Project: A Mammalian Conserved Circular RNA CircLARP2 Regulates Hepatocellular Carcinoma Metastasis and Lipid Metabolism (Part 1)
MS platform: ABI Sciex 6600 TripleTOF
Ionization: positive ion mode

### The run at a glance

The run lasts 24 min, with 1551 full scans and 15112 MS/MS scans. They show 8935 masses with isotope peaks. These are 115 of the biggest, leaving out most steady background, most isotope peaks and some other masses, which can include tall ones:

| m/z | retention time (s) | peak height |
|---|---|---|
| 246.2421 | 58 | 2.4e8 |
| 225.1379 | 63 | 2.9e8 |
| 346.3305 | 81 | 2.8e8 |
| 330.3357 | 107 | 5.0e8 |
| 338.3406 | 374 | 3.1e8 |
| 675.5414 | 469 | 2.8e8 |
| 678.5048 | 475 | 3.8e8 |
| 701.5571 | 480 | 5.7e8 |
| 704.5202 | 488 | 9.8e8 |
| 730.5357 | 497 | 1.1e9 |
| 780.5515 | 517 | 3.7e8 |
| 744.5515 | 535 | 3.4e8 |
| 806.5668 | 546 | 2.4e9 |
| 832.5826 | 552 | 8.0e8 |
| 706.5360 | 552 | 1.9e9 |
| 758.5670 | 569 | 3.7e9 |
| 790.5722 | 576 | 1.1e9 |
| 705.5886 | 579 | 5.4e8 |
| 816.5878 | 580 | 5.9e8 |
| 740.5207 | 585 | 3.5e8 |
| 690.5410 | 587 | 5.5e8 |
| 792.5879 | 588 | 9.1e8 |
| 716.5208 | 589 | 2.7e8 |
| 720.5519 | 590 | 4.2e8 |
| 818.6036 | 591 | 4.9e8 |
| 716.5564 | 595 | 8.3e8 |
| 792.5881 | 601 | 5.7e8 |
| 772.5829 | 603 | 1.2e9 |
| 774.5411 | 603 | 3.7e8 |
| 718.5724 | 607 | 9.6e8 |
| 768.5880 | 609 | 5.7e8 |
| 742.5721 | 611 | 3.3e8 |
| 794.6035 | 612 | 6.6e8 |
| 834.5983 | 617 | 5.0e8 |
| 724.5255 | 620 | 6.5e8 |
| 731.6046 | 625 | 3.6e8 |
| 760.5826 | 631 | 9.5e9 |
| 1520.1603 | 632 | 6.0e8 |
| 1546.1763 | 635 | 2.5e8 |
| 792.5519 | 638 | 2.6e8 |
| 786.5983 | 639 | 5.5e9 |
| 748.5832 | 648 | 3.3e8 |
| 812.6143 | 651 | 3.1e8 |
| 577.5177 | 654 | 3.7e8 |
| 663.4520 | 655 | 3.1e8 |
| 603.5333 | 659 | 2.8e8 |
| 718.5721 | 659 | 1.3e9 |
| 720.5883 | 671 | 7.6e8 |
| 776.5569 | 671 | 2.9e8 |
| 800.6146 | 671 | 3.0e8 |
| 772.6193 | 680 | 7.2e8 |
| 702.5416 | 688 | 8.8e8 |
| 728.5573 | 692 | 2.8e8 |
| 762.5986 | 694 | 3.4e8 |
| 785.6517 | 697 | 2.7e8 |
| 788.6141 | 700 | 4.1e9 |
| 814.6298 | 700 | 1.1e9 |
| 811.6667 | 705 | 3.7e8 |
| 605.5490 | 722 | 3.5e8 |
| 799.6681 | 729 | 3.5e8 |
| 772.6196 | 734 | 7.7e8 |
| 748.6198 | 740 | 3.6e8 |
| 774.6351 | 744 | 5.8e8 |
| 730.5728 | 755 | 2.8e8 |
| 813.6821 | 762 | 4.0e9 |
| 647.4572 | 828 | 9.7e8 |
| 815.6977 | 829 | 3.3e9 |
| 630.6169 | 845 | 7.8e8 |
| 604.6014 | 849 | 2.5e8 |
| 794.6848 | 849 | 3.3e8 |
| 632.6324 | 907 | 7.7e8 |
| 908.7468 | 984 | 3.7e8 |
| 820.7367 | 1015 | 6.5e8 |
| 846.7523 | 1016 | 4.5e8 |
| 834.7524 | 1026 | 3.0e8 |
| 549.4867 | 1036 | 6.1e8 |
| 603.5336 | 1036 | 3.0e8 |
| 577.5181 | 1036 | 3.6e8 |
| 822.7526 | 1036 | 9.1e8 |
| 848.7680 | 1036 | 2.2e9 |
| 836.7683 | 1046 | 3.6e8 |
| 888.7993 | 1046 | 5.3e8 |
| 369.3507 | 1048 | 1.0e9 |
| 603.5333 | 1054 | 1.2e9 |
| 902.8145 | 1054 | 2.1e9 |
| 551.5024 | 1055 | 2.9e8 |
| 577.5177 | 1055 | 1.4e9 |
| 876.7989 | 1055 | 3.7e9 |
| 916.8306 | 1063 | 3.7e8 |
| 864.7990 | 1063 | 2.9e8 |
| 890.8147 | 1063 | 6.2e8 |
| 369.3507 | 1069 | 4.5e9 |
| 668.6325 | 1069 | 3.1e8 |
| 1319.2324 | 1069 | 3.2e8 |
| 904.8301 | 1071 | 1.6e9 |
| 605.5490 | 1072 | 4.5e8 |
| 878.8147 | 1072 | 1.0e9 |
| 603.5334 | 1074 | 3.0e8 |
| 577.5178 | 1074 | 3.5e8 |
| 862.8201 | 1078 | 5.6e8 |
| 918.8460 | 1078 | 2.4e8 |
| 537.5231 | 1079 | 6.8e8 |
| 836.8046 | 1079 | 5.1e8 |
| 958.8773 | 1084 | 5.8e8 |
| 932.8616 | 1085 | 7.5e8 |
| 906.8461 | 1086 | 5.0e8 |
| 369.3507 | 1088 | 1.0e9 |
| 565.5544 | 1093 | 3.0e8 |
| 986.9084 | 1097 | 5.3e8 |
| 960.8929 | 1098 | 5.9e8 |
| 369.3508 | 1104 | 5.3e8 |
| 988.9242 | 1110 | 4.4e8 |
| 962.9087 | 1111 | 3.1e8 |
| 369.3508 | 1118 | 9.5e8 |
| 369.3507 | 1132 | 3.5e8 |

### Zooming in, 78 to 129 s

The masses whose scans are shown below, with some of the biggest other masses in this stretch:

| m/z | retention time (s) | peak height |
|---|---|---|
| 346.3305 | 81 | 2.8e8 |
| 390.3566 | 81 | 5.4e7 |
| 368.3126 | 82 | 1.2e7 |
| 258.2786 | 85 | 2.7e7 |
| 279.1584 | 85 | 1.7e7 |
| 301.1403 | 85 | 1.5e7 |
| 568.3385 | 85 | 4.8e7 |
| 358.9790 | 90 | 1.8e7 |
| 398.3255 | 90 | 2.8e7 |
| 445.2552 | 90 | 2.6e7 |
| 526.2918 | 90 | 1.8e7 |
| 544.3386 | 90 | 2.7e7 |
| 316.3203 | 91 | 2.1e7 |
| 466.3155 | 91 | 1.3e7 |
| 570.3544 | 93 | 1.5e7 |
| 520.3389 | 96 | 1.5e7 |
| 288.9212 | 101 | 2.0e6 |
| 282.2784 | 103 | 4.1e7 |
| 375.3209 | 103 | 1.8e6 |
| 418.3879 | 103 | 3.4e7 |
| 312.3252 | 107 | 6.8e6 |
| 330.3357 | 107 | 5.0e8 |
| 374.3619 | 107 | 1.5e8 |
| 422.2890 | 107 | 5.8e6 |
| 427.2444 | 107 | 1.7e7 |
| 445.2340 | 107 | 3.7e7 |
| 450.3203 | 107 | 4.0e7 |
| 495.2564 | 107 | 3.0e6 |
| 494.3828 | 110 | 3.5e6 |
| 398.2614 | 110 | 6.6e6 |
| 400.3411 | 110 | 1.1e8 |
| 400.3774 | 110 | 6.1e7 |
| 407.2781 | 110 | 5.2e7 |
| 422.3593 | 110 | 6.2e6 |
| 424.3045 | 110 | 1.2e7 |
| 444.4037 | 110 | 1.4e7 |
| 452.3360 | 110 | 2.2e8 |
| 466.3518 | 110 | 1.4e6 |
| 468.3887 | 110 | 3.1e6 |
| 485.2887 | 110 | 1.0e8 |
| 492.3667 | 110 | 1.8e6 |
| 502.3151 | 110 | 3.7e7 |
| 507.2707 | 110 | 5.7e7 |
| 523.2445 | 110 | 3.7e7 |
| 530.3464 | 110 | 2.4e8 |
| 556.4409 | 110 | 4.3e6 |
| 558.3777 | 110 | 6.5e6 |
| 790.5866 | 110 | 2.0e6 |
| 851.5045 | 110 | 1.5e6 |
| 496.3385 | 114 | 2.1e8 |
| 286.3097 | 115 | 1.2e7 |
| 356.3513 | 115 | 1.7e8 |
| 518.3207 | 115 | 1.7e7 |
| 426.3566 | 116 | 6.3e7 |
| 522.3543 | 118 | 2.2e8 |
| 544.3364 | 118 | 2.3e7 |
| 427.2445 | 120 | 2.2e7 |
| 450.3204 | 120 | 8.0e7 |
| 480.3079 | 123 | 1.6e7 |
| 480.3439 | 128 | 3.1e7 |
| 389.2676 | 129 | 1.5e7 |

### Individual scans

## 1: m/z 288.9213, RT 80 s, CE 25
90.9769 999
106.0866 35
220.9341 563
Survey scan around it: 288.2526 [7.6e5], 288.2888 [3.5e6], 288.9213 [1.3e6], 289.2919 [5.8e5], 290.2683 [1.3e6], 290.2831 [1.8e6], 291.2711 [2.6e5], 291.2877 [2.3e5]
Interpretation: Reads as inorganic or metal-containing ion. This scan alone may not settle the call. Estimated probability 0.78.

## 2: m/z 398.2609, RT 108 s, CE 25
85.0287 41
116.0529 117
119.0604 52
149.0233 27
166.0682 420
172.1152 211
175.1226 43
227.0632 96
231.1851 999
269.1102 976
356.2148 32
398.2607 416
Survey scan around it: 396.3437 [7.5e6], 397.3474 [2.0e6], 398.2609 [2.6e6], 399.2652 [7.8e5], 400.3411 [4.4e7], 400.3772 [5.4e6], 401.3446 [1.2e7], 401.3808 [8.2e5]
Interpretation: Tentative composition C24H36N3S+. Estimated probability 0.80.
Fragment ions:
  398.2607 = C24H36N3S+ (precursor)
  269.1102 = C16H17N2S+
  231.1851 = C15H23N2+
  227.0632 = C13H11N2S+
  175.1226 = C11H15N2+
  172.1152 = C9H18NS+
  166.0682 = C9H12NS+
  119.0604 = C7H7N2+
  116.0529 = C5H10NS+

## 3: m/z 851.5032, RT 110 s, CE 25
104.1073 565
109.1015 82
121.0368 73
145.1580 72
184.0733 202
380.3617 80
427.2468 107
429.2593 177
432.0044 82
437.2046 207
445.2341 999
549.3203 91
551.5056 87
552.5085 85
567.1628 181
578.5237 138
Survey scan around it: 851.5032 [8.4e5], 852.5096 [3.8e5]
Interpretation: Low-mass fragments fit 109.1015 C8H13+, 104.1073 C5H14NO+. No formula scored well. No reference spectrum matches.

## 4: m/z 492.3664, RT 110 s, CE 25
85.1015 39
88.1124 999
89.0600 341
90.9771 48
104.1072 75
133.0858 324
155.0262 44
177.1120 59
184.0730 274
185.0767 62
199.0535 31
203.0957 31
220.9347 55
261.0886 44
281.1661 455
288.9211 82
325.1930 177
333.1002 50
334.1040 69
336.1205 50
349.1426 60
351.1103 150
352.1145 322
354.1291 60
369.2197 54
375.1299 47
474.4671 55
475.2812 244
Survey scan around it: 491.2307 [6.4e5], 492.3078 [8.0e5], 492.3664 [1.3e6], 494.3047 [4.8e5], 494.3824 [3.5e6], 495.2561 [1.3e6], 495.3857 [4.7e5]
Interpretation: Low-mass fragments fit 133.0858 C6H13O3+, 104.1072 C5H14NO+, 89.0600 C4H9O2+, 88.1124 C5H14N+. No formula scored well. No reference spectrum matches.

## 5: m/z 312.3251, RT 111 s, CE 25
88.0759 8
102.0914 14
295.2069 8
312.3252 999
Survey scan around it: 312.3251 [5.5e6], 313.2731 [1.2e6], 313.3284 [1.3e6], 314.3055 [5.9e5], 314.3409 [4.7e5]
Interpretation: Tentative composition C20H42NO+. Estimated probability 0.64.
Fragment ions:
  312.3252 = C20H42NO+ (precursor)
  102.0914 = C5H12NO+
  88.0759 = C4H10NO+

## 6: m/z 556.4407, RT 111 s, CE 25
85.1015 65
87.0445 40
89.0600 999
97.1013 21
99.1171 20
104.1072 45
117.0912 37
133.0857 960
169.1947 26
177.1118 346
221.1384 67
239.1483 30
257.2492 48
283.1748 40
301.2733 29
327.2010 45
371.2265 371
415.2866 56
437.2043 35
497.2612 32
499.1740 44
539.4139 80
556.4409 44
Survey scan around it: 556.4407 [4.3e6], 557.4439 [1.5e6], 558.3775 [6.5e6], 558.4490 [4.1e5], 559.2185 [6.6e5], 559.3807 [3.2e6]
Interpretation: Likely Octaethylene glycol monododecyl ether, CCCCCCCCCCCCOCCOCCOCCOCCOCCOCCOCCOCCO or a close isomer (C28H58O9, [M+NH4]+). Estimated probability 0.73. Likely class: Organooxygen compounds.
Fragment ions:
  556.4409 = C28H62NO9+ (precursor)
  539.4139 = C28H59O9+ (NH3 lost)
  327.2010 = C14H31O8+
  283.1748 = C12H27O7+
  221.1384 = C10H21O5+
  177.1118 = C8H17O4+
  133.0857 = C6H13O3+
  89.0600 = C4H9O2+
  85.1015 = C6H13+

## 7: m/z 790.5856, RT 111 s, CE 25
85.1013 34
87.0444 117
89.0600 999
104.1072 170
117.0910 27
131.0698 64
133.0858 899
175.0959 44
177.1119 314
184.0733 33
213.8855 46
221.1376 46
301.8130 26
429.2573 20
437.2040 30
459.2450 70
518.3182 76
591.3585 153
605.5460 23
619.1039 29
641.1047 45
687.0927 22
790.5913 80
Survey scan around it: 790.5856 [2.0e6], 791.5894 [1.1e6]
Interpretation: C39H84NO14+; most likely C39H80O14 as [M+NH4]+. No structure assigned. Estimated probability 0.75. Likely class: Organooxygen compounds.
Fragment ions:
  790.5913 = C39H84NO14+ (precursor)
  591.3585 = C26H55O14+
  518.3182 = C22H48NO12+
  221.1376 = C10H21O5+
  177.1119 = C8H17O4+
  175.0959 = C8H15O4+
  133.0858 = C6H13O3+
  131.0698 = C6H11O3+
  89.0600 = C4H9O2+
  87.0444 = C4H7O2+

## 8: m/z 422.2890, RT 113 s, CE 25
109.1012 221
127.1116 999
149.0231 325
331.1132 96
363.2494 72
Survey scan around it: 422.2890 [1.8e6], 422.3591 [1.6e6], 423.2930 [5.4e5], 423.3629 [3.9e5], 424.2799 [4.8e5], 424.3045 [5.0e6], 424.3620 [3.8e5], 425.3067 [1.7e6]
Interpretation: C24H40NO5+; most likely C24H36O5 as [M+NH4]+. No structure assigned. Estimated probability 0.85. Likely class: Benzene and substituted derivatives. This ion alone may not settle the call.
Fragment ions:
  149.0231 = C8H5O3+
  127.1116 = C8H15O+
  109.1012 = C8H13+

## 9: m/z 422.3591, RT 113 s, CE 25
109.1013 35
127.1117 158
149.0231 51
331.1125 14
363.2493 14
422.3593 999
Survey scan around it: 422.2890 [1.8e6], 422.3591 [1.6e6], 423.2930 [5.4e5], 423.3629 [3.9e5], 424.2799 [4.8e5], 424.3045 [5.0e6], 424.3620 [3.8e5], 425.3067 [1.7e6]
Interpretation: Tentative composition C24H49NNaO3+. This ion alone may not settle the call. Estimated probability 0.90. The spectrum may be mixed.
Fragment ions:
  422.3593 = C24H49NNaO3+ (precursor)
  127.1117 = C8H15O+
  109.1013 = C8H13+

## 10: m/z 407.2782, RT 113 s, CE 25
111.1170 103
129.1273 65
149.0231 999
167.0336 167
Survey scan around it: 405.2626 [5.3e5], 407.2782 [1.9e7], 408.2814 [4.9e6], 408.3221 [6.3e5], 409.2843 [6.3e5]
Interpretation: C24H39O5+; most likely C24H38O5 as [M+H]+. No structure assigned. Estimated probability 0.99. Likely class: Benzene and substituted derivatives.
Structure candidates for C24H38O5 [M+H]+, most likely first:
  CCCCC(CC)COC(=O)c1ccccc1C(=O)OCC(CC)CC(O)CC 0.05
  CCCCCCCCOC(=O)c1ccccc1C(=O)OCCCCCCCCO (in silico) 0.05
  other 0.90
Fragment ions:
  167.0336 = C8H7O4+
  149.0231 = C8H5O3+
  129.1273 = C8H17O+
  111.1170 = C8H15+

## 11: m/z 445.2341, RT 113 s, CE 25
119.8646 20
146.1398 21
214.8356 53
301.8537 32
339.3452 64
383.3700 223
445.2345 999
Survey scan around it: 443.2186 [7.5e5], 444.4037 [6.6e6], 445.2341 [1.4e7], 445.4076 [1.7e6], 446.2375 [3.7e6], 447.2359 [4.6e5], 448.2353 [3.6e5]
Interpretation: The ion is C24H38KO5+. This ion alone may not settle the call.

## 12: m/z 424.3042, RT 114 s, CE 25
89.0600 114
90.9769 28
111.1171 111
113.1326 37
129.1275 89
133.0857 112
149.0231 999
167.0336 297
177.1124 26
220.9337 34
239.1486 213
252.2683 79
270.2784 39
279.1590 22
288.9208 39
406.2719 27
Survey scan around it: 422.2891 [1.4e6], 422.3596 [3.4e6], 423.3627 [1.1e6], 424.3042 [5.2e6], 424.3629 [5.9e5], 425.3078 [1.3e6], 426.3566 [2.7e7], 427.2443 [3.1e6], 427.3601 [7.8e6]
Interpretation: Elutes with scan 10, and the two masses fit one molecule, C24H38O5, as [M+H]+ there and [M+NH4]+ here. The ion is then C24H42NO5+.
Fragment ions:
  252.2683 = C17H34N+
  167.0336 = C8H7O4+
  149.0231 = C8H5O3+
  129.1275 = C8H17O+
  111.1171 = C8H15+

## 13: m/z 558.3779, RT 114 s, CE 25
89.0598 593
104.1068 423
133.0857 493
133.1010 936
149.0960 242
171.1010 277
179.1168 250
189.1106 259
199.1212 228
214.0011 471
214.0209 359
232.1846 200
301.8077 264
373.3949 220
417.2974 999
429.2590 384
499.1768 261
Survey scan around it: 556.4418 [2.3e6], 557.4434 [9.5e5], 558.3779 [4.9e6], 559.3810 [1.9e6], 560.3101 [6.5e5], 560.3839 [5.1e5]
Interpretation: The ion is C33H52NO6+. This scan alone may not settle the call.

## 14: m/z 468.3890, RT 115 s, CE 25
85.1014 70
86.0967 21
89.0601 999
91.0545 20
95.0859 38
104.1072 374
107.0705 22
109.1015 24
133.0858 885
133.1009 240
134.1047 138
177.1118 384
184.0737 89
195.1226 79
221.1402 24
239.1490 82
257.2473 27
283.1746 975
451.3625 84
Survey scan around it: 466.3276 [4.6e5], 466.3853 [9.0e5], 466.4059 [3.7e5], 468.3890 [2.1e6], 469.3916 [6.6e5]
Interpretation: Tentative composition C24H54NO7+. Estimated probability 0.90. Likely class: Organooxygen compounds.
Fragment ions:
  451.3625 = C24H51O7+ (NH3 lost)
  283.1746 = C12H27O7+
  239.1490 = C10H23O6+
  195.1226 = C8H19O5+
  133.1009 = C10H13+
  85.1014 = C6H13+

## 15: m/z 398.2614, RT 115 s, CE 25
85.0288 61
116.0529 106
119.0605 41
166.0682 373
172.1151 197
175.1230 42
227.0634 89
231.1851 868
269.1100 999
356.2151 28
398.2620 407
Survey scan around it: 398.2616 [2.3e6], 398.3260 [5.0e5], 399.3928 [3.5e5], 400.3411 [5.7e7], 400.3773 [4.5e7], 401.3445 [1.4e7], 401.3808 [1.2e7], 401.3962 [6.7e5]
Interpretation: Tentative composition C24H36N3S+. Estimated probability 0.80.
Fragment ions:
  398.2620 = C24H36N3S+ (precursor)
  269.1100 = C16H17N2S+
  231.1851 = C15H23N2+
  227.0634 = C13H11N2S+
  175.1230 = C11H15N2+
  172.1151 = C9H18NS+
  166.0682 = C9H12NS+
  119.0605 = C7H7N2+
  116.0529 = C5H10NS+

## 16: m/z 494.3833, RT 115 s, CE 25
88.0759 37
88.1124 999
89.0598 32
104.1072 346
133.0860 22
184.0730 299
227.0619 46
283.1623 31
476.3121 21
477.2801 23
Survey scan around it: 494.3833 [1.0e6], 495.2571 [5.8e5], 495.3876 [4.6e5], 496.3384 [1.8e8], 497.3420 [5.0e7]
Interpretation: Tentative formulas, best first: C29H52NO5+, score 0.86. If C29H52NO5+: assigned product ions: 104.1072 C5H14NO+, 88.1124 C5H14N+. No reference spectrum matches.

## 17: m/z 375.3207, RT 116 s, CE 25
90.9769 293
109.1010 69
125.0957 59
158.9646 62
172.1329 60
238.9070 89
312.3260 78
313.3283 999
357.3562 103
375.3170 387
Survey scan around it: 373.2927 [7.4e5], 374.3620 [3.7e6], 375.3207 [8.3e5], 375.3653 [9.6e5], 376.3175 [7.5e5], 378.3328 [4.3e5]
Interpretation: Low-mass fragments fit 172.1329 C9H18NO2+, 109.1010 C8H13+. No formula scored well. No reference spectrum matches. The spectrum may be mixed.

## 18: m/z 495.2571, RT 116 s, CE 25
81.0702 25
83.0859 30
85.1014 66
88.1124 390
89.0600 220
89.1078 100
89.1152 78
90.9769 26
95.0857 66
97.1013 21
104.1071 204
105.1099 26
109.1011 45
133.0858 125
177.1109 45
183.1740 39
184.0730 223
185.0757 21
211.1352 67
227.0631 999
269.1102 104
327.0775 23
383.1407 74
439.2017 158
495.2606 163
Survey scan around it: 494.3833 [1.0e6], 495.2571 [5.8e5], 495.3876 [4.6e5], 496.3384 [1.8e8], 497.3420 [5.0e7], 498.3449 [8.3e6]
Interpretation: Low-mass fragments fit 133.0858 C6H13O3+, 104.1071 C5H14NO+, 95.0857 C7H11+, 89.1078 C4H13N2+, 89.0600 C4H9O2+, 88.1124 C5H14N+, 85.1014 C6H13+. No formula scored well. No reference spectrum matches.

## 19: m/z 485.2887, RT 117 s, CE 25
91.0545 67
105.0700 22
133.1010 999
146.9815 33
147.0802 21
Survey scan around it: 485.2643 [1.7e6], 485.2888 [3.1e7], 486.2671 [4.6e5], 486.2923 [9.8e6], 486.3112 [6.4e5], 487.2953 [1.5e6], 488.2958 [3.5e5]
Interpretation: Likely CCCc1ccc(C2OC(C(O)CO)C3OC(c4ccc(CCC)cc4)OC(CCC)C3O2)cc1 (C29H40O6, [M+H]+). Estimated probability 0.72. Likely class: Benzene and substituted derivatives.
Structure candidates for C29H40O6 [M+H]+, most likely first:
  CCCc1ccc(C2OC(C(O)CO)C3OC(c4ccc(CCC)cc4)OC(CCC)C3O2)cc1 0.72
  other 0.28
Fragment ions:
  133.1010 = C10H13+
  91.0545 = C7H7+ benzyl/tropylium

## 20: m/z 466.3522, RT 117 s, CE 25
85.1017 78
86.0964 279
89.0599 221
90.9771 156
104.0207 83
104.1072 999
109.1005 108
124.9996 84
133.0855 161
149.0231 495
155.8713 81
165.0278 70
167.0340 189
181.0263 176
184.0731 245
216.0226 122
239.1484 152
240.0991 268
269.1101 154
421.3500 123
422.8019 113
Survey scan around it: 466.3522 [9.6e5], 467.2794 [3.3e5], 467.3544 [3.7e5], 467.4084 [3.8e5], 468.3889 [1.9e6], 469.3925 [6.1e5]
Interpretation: Tentative composition C27H48NO5+. This spectrum alone may not be enough to confirm it. Estimated probability 0.64.
Fragment ions:
  240.0991 = C12H16O5+•
  167.0340 = C8H7O4+
  149.0231 = C8H5O3+
  109.1005 = C8H13+
  104.1072 = C5H14NO+
  86.0964 = C5H12N+
  85.1017 = C6H13+

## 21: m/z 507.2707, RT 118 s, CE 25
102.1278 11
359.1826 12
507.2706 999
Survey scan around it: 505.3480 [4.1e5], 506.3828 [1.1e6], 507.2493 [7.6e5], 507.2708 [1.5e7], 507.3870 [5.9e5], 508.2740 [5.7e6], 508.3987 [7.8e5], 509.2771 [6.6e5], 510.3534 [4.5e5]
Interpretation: Elutes with scan 19, and the two masses fit one molecule, C29H40O6, as [M+H]+ there and [M+Na]+ here. Likely CCCc1ccc(C2OC(C(O)CO)C3OC(c4ccc(CCC)cc4)OC(CCC)C3O2)cc1 (C29H40O6, [M+Na]+). This ion alone may not settle the call. Estimated probability 0.84.
Fragment ions:
  507.2706 = C29H40NaO6+ (precursor)
  359.1826 = C19H28NaO5+

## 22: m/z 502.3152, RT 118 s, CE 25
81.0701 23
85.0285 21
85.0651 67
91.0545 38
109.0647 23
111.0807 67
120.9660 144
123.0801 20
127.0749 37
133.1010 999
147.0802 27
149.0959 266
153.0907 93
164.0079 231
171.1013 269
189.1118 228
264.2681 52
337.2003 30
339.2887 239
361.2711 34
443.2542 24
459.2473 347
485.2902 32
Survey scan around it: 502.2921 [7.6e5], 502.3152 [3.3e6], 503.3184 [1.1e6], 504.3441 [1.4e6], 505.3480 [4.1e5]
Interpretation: Comes out with scan 19, and together they fit one molecule, C29H40O6, as [M+H]+ there and [M+NH4]+ here. Likely CCCc1ccc(C2OC(C(O)CO)C3OC(c4ccc(CCC)cc4)OC(CCC)C3O2)cc1 (C29H40O6, [M+NH4]+). Estimated probability 0.89. Likely class: Benzene and substituted derivatives.
Structure candidates for C29H40O6 [M+NH4]+, most likely first:
  CCCc1ccc(C2OC(C(O)CO)C3OC(c4ccc(CCC)cc4)OC(CCC)C3O2)cc1 0.89
  other 0.11
Fragment ions:
  339.2887 = C21H39O3+
  264.2681 = C18H34N+
  189.1118 = C9H17O4+
  171.1013 = C9H15O3+
  153.0907 = C9H13O2+
  149.0959 = C10H13O+
  133.1010 = C10H13+
  111.0807 = C7H11O+
  85.0651 = C5H9O+

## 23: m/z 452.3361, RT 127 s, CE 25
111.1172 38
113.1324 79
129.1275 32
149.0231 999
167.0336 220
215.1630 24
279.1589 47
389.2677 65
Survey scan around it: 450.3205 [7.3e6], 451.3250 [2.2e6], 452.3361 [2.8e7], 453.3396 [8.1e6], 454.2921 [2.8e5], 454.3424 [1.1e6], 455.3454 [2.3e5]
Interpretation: C26H46NO5+; most likely C26H42O5 as [M+NH4]+. No structure assigned. Estimated probability 0.97. Likely class: Benzene and substituted derivatives.
Fragment ions:
  389.2677 = C24H37O4+
  279.1589 = C16H23O4+
  167.0336 = C8H7O4+
  149.0231 = C8H5O3+
  113.1324 = C8H17+

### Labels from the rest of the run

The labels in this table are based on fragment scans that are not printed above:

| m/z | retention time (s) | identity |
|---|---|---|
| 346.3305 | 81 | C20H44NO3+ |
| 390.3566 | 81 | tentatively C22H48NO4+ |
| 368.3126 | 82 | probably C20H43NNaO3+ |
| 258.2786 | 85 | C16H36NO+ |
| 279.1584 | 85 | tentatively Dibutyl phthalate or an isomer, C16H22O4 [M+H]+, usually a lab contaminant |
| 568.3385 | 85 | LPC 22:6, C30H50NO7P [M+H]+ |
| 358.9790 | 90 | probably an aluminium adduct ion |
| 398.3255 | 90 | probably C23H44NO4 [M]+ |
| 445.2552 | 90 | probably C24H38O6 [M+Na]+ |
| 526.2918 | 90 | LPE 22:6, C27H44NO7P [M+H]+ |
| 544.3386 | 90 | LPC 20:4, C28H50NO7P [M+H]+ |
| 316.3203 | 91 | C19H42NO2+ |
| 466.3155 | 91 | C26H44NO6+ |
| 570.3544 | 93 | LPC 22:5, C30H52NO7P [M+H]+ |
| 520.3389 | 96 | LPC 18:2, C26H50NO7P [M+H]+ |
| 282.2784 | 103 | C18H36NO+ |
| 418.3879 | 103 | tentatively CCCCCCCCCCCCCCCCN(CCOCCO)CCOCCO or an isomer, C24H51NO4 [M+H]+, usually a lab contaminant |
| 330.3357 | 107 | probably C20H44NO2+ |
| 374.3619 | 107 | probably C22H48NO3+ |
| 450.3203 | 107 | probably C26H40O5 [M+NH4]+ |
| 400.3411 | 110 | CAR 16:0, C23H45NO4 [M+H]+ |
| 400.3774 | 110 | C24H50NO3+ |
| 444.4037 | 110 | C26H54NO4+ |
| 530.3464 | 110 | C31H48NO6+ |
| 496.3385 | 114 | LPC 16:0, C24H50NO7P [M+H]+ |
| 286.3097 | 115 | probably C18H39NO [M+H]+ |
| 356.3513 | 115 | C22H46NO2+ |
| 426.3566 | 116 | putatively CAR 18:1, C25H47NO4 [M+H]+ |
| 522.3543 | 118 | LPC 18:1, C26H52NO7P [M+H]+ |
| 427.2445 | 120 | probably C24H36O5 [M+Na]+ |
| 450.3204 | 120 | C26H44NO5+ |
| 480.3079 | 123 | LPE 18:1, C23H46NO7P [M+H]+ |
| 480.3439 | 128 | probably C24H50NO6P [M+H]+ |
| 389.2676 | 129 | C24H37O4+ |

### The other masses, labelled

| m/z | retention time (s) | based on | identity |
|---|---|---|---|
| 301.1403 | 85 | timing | probably [M+Na]+ of the molecule that gives 279.1584 (tentatively Dibutyl phthalate or an isomer), usually a lab contaminant |
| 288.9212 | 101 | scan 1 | probably an inorganic or metal-containing ion |
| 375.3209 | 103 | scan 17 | unknown |
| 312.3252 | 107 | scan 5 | tentatively C20H42NO+ |
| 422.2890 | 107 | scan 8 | probably C24H36O5 [M+NH4]+ |
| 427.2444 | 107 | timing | probably [M+Na]+ of the molecule that gives 422.2890 (C24H36O5) |
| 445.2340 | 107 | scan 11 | probably C24H38KO5+ |
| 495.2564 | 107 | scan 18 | unknown |
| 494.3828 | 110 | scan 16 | unknown |
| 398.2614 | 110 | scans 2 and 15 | tentatively C24H36N3S+ |
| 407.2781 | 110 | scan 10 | probably C24H38O5 [M+H]+ |
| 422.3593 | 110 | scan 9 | tentatively C24H49NNaO3+ (the spectrum may be mixed) |
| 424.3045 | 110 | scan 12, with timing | probably [M+NH4]+ of the molecule that gives 407.2781 (C24H38O5) |
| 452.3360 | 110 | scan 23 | probably C26H42O5 [M+NH4]+ |
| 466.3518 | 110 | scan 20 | tentatively C27H48NO5+ |
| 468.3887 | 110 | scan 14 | tentatively C24H54NO7+ |
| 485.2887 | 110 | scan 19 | likely CCCc1ccc(C2OC(C(O)CO)C3OC(c4ccc(CCC)cc4)OC(CCC)C3O2)cc1, C29H40O6 [M+H]+ |
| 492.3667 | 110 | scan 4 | unknown |
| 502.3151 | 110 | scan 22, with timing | probably [M+NH4]+ of the molecule that gives 485.2887 (C29H40O6) |
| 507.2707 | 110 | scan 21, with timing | probably [M+Na]+ of the molecule that gives 485.2887 (C29H40O6) |
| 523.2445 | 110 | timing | probably [M+K]+ of the molecule that gives 485.2887 (C29H40O6) |
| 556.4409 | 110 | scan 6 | likely Octaethylene glycol monododecyl ether or an isomer, C28H58O9 [M+NH4]+, usually a lab contaminant |
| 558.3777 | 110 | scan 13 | probably C33H52NO6+ |
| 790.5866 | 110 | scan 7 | probably C39H80O14 [M+NH4]+ |
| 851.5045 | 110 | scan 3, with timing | probably [2M+K]+ of the molecule that gives 407.2781 (C24H38O5) |
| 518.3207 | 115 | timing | probably [M+Na]+ of the molecule that gives 496.3385 (LPC 16:0) |
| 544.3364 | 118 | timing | probably [M+Na]+ of the molecule that gives 522.3543 (LPC 18:1) |

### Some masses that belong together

- At 85 s, 2 masses probably come from one molecule, tentatively Dibutyl phthalate or an isomer (C16H22O4), usually a lab contaminant: 279.1584 [M+H]+ and 301.1403 [M+Na]+.
- At 107 s, 2 masses probably come from one molecule, C24H36O5: 422.2890 [M+NH4]+ and 427.2444 [M+Na]+.
- At 110 s, 4 masses probably come from one molecule, likely CCCc1ccc(C2OC(C(O)CO)C3OC(c4ccc(CCC)cc4)OC(CCC)C3O2)cc1 (C29H40O6): 485.2887 [M+H]+, 507.2707 [M+Na]+, 502.3151 [M+NH4]+ and 523.2445 [M+K]+.
- At 110 s, 3 masses probably come from one molecule, C24H38O5: 407.2781 [M+H]+, 424.3045 [M+NH4]+ and 851.5045 [2M+K]+.
- At 114 s, 2 masses probably come from one molecule, LPC 16:0 (C24H50NO7P): 496.3385 [M+H]+ and 518.3207 [M+Na]+.
- At 118 s, 2 masses probably come from one molecule, LPC 18:1 (C26H52NO7P): 522.3543 [M+H]+ and 544.3364 [M+Na]+.